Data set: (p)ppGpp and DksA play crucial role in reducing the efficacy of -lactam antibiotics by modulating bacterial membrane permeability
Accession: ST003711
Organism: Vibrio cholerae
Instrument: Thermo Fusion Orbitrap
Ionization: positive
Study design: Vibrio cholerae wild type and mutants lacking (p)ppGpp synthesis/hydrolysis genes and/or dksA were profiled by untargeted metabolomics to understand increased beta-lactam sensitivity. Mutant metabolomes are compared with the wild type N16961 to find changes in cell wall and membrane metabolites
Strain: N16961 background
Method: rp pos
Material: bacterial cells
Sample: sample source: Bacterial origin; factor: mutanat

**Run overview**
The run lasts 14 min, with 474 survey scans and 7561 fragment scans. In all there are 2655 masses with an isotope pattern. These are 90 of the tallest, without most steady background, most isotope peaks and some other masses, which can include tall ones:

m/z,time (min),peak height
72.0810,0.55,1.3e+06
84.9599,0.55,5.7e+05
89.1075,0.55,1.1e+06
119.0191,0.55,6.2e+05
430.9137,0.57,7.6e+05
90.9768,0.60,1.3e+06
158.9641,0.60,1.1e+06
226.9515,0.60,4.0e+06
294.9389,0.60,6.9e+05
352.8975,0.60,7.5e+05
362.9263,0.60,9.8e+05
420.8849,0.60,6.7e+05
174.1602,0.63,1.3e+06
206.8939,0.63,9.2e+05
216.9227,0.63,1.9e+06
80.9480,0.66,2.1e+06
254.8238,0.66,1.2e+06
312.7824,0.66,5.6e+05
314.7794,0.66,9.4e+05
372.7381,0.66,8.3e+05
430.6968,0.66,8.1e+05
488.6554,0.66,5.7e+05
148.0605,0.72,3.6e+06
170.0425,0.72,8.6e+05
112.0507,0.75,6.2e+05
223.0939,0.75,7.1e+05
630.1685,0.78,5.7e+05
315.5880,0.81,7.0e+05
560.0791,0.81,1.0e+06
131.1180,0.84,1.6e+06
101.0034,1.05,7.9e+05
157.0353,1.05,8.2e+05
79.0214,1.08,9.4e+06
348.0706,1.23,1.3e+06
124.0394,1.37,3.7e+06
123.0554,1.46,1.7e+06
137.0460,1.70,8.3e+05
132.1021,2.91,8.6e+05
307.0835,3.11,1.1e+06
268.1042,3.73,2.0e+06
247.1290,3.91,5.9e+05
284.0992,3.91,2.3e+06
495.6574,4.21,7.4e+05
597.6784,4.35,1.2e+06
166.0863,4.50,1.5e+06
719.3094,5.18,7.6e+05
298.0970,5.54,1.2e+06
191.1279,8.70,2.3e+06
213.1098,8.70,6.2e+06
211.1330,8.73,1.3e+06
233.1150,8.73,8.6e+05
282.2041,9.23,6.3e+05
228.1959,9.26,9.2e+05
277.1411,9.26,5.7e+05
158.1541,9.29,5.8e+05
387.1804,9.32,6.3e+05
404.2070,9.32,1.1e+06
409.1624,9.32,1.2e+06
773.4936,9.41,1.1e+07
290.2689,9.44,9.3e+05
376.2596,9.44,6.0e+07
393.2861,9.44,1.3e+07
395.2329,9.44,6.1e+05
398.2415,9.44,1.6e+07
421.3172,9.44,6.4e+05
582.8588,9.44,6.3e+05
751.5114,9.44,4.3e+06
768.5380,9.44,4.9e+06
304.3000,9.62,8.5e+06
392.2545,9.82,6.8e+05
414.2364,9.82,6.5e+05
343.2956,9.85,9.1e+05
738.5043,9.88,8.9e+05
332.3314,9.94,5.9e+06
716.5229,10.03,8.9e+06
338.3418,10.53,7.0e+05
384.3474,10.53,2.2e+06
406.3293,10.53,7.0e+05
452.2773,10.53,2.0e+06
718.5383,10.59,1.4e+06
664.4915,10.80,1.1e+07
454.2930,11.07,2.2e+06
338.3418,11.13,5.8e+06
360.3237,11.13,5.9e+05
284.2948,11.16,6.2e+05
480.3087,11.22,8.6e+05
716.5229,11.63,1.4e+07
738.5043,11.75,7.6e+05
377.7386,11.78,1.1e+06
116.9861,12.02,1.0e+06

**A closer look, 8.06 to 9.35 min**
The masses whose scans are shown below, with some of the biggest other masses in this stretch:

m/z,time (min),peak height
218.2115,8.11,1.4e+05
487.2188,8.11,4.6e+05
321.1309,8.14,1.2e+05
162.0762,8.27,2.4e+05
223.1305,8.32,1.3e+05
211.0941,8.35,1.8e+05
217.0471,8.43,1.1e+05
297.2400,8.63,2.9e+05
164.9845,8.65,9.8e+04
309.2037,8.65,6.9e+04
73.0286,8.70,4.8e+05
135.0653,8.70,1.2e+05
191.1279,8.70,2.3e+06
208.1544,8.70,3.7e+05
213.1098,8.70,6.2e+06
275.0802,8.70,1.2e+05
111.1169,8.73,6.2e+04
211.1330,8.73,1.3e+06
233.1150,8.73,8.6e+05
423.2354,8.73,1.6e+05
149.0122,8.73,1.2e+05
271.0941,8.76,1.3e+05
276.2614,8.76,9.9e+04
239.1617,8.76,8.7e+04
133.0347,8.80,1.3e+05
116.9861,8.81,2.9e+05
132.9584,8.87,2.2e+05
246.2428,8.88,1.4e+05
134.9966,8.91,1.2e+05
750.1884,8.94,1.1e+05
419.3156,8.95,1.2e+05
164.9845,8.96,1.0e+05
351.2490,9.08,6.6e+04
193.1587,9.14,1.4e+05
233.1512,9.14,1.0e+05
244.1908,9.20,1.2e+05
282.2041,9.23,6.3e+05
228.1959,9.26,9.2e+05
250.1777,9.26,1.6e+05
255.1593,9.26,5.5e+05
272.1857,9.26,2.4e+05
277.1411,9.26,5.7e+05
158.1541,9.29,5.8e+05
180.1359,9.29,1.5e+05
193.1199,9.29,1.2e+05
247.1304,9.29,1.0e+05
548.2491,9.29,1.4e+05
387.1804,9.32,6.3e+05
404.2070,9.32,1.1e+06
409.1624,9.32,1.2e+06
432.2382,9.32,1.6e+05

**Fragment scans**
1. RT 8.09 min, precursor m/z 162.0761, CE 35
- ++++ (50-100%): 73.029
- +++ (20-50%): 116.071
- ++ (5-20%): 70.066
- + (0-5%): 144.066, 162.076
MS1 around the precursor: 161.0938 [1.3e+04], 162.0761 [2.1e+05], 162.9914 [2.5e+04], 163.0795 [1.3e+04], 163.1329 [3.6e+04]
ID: Composition C6H12NO4+; not identified further.
Peak formulas, by exact mass: 162.076 precursor; 116.071 C5H10NO2+; 73.029 C3H5O2+; 70.066 C4H8N+

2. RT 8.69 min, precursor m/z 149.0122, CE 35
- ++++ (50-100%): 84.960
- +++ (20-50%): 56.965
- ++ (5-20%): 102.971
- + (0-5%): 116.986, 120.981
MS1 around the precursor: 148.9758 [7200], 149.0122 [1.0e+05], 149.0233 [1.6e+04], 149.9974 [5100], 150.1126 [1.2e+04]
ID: Probably not a sample metabolite as such: calcium adduct ion, CaC3H9O4+.

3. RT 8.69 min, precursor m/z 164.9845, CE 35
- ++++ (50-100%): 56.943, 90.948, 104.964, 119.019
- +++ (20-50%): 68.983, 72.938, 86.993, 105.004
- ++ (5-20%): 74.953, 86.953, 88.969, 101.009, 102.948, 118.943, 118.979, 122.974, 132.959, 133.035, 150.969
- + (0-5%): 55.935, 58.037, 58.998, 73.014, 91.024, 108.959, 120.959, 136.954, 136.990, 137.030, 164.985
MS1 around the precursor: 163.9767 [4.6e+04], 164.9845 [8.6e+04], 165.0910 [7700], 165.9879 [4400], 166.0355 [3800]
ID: Reads as inorganic or metal-containing ion.

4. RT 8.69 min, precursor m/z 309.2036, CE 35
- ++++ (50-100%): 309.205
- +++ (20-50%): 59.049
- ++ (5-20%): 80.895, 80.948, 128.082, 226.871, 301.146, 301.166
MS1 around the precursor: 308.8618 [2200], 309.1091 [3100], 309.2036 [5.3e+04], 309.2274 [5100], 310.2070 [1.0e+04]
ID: Composition C16H30NaO4+; not identified further. This ion alone may not settle the call.

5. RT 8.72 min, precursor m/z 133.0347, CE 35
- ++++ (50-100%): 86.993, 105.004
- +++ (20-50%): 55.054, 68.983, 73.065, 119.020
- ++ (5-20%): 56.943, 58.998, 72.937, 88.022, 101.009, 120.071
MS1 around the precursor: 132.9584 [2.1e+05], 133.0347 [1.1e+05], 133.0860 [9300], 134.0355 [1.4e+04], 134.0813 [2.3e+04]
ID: Probably not a sample metabolite as such: magnesium adduct ion, MgC3H9O4+. The spectrum may be mixed.

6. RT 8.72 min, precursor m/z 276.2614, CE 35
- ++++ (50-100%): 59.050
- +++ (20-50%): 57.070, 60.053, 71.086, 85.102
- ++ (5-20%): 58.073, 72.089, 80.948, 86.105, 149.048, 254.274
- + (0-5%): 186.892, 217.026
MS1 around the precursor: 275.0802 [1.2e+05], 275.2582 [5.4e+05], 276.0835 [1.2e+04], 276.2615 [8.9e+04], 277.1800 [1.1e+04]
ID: Likely formula C16H34O3 ([M+H]+, ion C16H35O3+). What was isolated is the M+1 isotope of that ion.

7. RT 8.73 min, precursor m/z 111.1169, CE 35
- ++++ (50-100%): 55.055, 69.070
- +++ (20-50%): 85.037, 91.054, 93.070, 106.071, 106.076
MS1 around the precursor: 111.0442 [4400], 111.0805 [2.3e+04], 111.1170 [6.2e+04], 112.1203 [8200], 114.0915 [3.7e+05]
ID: Composition C8H15+; not identified further.

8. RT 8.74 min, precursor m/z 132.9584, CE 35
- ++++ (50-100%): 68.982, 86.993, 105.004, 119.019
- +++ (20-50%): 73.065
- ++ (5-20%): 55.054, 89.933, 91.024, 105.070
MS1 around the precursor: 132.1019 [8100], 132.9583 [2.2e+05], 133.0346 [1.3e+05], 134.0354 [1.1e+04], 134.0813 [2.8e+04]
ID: No annotation.

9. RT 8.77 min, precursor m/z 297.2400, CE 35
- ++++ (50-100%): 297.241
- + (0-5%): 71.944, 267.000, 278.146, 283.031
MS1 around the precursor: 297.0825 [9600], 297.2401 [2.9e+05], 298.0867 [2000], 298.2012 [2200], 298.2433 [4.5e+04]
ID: Composition C16H34NaO3+; not identified further. This ion alone may not settle the call.

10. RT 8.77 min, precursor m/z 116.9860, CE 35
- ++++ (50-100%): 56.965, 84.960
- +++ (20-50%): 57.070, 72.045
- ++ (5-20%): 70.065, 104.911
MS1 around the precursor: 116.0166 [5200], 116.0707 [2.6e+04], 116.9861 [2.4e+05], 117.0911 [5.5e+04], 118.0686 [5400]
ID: Reads as inorganic or metal-containing ion. A better scan would help confirm this.

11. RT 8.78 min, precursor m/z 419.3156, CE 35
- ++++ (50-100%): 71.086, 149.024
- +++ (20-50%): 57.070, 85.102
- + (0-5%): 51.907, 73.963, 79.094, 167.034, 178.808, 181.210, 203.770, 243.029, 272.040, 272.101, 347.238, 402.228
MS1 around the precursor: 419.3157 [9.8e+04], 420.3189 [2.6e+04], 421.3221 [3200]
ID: Candidate ion formulas, none certain: C26H43O4+, score 0.85. Top candidate: [M+H]+ of C26H42O4. Assuming C26H43O4+: fragments: 167.034 C8H7O4+, 149.024 C8H5O3+, 85.102 C6H13+, 71.086 C5H11+, 57.070 C4H9+.

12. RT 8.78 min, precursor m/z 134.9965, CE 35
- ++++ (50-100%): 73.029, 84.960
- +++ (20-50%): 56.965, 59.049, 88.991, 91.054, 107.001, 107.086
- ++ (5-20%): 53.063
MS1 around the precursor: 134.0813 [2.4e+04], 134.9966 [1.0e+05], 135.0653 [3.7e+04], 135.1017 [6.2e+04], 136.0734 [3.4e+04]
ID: Reads as metal adduct ion. A better scan would help confirm this. The spectrum may be mixed.

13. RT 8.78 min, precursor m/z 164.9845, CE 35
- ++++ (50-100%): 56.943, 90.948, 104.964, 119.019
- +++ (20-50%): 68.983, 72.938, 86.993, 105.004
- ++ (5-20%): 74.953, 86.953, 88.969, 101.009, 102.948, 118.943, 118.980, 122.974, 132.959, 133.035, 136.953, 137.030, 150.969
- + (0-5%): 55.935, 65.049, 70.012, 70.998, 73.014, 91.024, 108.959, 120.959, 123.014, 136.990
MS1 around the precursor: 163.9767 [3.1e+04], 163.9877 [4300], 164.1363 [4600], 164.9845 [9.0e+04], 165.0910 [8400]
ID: Reads as inorganic or metal-containing ion.

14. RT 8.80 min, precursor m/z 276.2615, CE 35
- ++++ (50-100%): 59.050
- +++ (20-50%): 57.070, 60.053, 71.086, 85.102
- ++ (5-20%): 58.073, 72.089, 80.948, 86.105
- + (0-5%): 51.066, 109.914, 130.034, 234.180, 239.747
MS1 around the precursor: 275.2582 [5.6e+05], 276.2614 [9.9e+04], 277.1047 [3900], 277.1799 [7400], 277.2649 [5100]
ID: Likely formula C16H34O3 ([M+H]+, ion C16H35O3+). What was isolated is the M+1 isotope of that ion.

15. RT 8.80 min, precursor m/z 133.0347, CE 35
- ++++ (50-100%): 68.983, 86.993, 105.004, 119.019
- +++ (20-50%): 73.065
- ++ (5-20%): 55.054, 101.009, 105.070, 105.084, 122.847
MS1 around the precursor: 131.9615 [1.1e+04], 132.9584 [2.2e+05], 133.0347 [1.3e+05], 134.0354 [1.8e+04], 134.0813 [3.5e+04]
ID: Probably not a sample metabolite as such: magnesium adduct ion, MgC3H9O4+. The spectrum may be mixed.

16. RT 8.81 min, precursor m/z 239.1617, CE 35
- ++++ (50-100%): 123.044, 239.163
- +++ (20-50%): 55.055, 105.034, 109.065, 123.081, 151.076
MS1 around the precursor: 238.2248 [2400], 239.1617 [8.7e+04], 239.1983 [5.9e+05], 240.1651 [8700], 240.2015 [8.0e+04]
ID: Fragments with one fitting formula: 55.055 C4H7+. Candidate ion formulas, none certain: C12H24NaO3+, score 0.35. The spectrum may be mixed.

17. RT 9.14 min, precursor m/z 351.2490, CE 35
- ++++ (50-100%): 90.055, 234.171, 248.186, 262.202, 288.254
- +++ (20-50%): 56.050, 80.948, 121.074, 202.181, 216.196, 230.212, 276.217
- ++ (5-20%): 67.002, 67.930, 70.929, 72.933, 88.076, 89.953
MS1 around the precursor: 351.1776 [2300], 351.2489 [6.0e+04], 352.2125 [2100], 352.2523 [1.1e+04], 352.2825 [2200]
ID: Best ion formula, uncertain: C16H35N2O6+.
Peak formulas, by exact mass: 276.217 C14H30NO4+; 262.202 C13H28NO4+; 248.186 C12H26NO4+; 234.171 C11H24NO4+; 230.212 C13H28NO2+; 202.181 C11H24NO2+; 90.055 C3H8NO2+; 88.076 C4H10NO+; 56.050 C3H6N+

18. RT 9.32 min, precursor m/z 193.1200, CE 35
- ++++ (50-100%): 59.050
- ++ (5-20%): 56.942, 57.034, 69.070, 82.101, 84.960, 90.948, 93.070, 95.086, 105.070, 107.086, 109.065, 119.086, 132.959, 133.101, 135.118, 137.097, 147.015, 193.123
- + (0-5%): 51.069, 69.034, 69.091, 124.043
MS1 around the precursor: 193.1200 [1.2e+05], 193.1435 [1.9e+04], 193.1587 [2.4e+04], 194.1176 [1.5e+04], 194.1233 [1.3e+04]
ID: Composition C12H17O2+; not identified further.
Peak formulas, by exact mass: 193.123 precursor; 137.097 C9H13O+; 135.118 C10H15+; 133.101 C10H13+; 119.086 C9H11+; 109.065 C7H9O+; 107.086 C8H11+; 105.070 C8H9+; 95.086 C7H11+; 93.070 C7H9+; 69.070 C5H9+; 69.034 C4H5O+; 59.050 C3H7O+; 57.034 C3H5O+
Chance of each structure for C12H16O2 [M+H]+: 4-Methyl-2-(1-phenylethyl)-1,3-dioxolane, CC1COC(C(C)c2ccccc2)O1: 0.22; something else: 0.78

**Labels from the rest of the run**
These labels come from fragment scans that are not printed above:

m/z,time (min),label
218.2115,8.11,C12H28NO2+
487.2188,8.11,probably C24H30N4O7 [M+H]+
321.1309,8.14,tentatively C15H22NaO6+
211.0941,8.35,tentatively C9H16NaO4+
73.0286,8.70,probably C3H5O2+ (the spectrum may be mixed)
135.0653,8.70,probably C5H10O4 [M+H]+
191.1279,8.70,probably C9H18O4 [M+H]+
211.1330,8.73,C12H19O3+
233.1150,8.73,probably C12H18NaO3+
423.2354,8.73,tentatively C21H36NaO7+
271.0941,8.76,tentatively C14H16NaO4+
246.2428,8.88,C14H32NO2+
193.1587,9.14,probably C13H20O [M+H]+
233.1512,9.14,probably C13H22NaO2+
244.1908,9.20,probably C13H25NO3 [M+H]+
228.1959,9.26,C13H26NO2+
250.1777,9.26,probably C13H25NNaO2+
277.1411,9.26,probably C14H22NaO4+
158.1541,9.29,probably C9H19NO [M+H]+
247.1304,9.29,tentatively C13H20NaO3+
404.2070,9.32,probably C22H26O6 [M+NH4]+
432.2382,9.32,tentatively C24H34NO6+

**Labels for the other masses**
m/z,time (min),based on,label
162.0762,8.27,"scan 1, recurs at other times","C6H12NO4+ (perhaps background, or a peak's tail)"
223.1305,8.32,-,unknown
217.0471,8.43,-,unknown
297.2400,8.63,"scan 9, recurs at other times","probably C16H34NaO3+ (perhaps background, or a peak's tail)"
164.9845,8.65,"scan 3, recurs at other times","probably an inorganic or metal-containing ion (perhaps background, or a peak's tail)"
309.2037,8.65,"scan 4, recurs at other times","probably C16H30NaO4+ (perhaps background, or a peak's tail)"
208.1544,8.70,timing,probably [M+NH4]+ of the molecule that gives 191.1279 (C9H18O4)
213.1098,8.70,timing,probably [M+Na]+ of the molecule that gives 191.1279 (C9H18O4)
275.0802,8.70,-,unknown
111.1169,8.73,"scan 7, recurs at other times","probably C8H15+ (perhaps background, or a peak's tail)"
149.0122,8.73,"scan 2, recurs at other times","probably a calcium adduct ion (perhaps background, or a peak's tail)"
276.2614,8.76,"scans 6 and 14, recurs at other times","perhaps an isotope peak of C16H35O3+ (perhaps background, or a peak's tail)"
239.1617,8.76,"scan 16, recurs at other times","unknown (perhaps background, or a peak's tail)"
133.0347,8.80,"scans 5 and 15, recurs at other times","probably a magnesium adduct ion (perhaps background, or a peak's tail)"
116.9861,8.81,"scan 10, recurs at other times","probably an inorganic or metal-containing ion (perhaps background, or a peak's tail)"
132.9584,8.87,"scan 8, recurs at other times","unknown (perhaps background, or a peak's tail)"
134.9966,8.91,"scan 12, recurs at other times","probably a metal adduct ion (perhaps background, or a peak's tail)"
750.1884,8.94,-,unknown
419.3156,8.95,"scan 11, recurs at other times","unknown (perhaps background, or a peak's tail)"
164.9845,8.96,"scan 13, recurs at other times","probably an inorganic or metal-containing ion (perhaps background, or a peak's tail)"
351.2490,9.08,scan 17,tentatively C16H35N2O6+
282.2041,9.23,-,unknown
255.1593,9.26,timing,probably [M+H]+ of the molecule that gives 277.1411 (C14H22O4)
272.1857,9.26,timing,probably [M+NH4]+ of the molecule that gives 277.1411 (C14H22O4)
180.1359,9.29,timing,probably [M+Na]+ of the molecule that gives 158.1541 (C9H19NO)
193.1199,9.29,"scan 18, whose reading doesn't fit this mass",unknown
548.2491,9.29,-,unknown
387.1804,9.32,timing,probably [M+H]+ of the molecule that gives 404.2070 (C22H26O6)
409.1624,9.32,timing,probably [M+Na]+ of the molecule that gives 404.2070 (C22H26O6)

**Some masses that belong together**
- At 8.70 min, 3 masses probably come from one molecule, C9H18O4: 191.1279 [M+H]+, 213.1098 [M+Na]+ and 208.1544 [M+NH4]+.
- At 9.26 min, 3 masses probably come from one molecule, C14H22O4: 277.1411 [M+Na]+, 255.1593 [M+H]+ and 272.1857 [M+NH4]+.
- At 9.29 min, 2 masses probably come from one molecule, C9H19NO: 158.1541 [M+H]+ and 180.1359 [M+Na]+.
- At 9.32 min, 3 masses probably come from one molecule, C22H26O6: 404.2070 [M+NH4]+, 387.1804 [M+H]+ and 409.1624 [M+Na]+.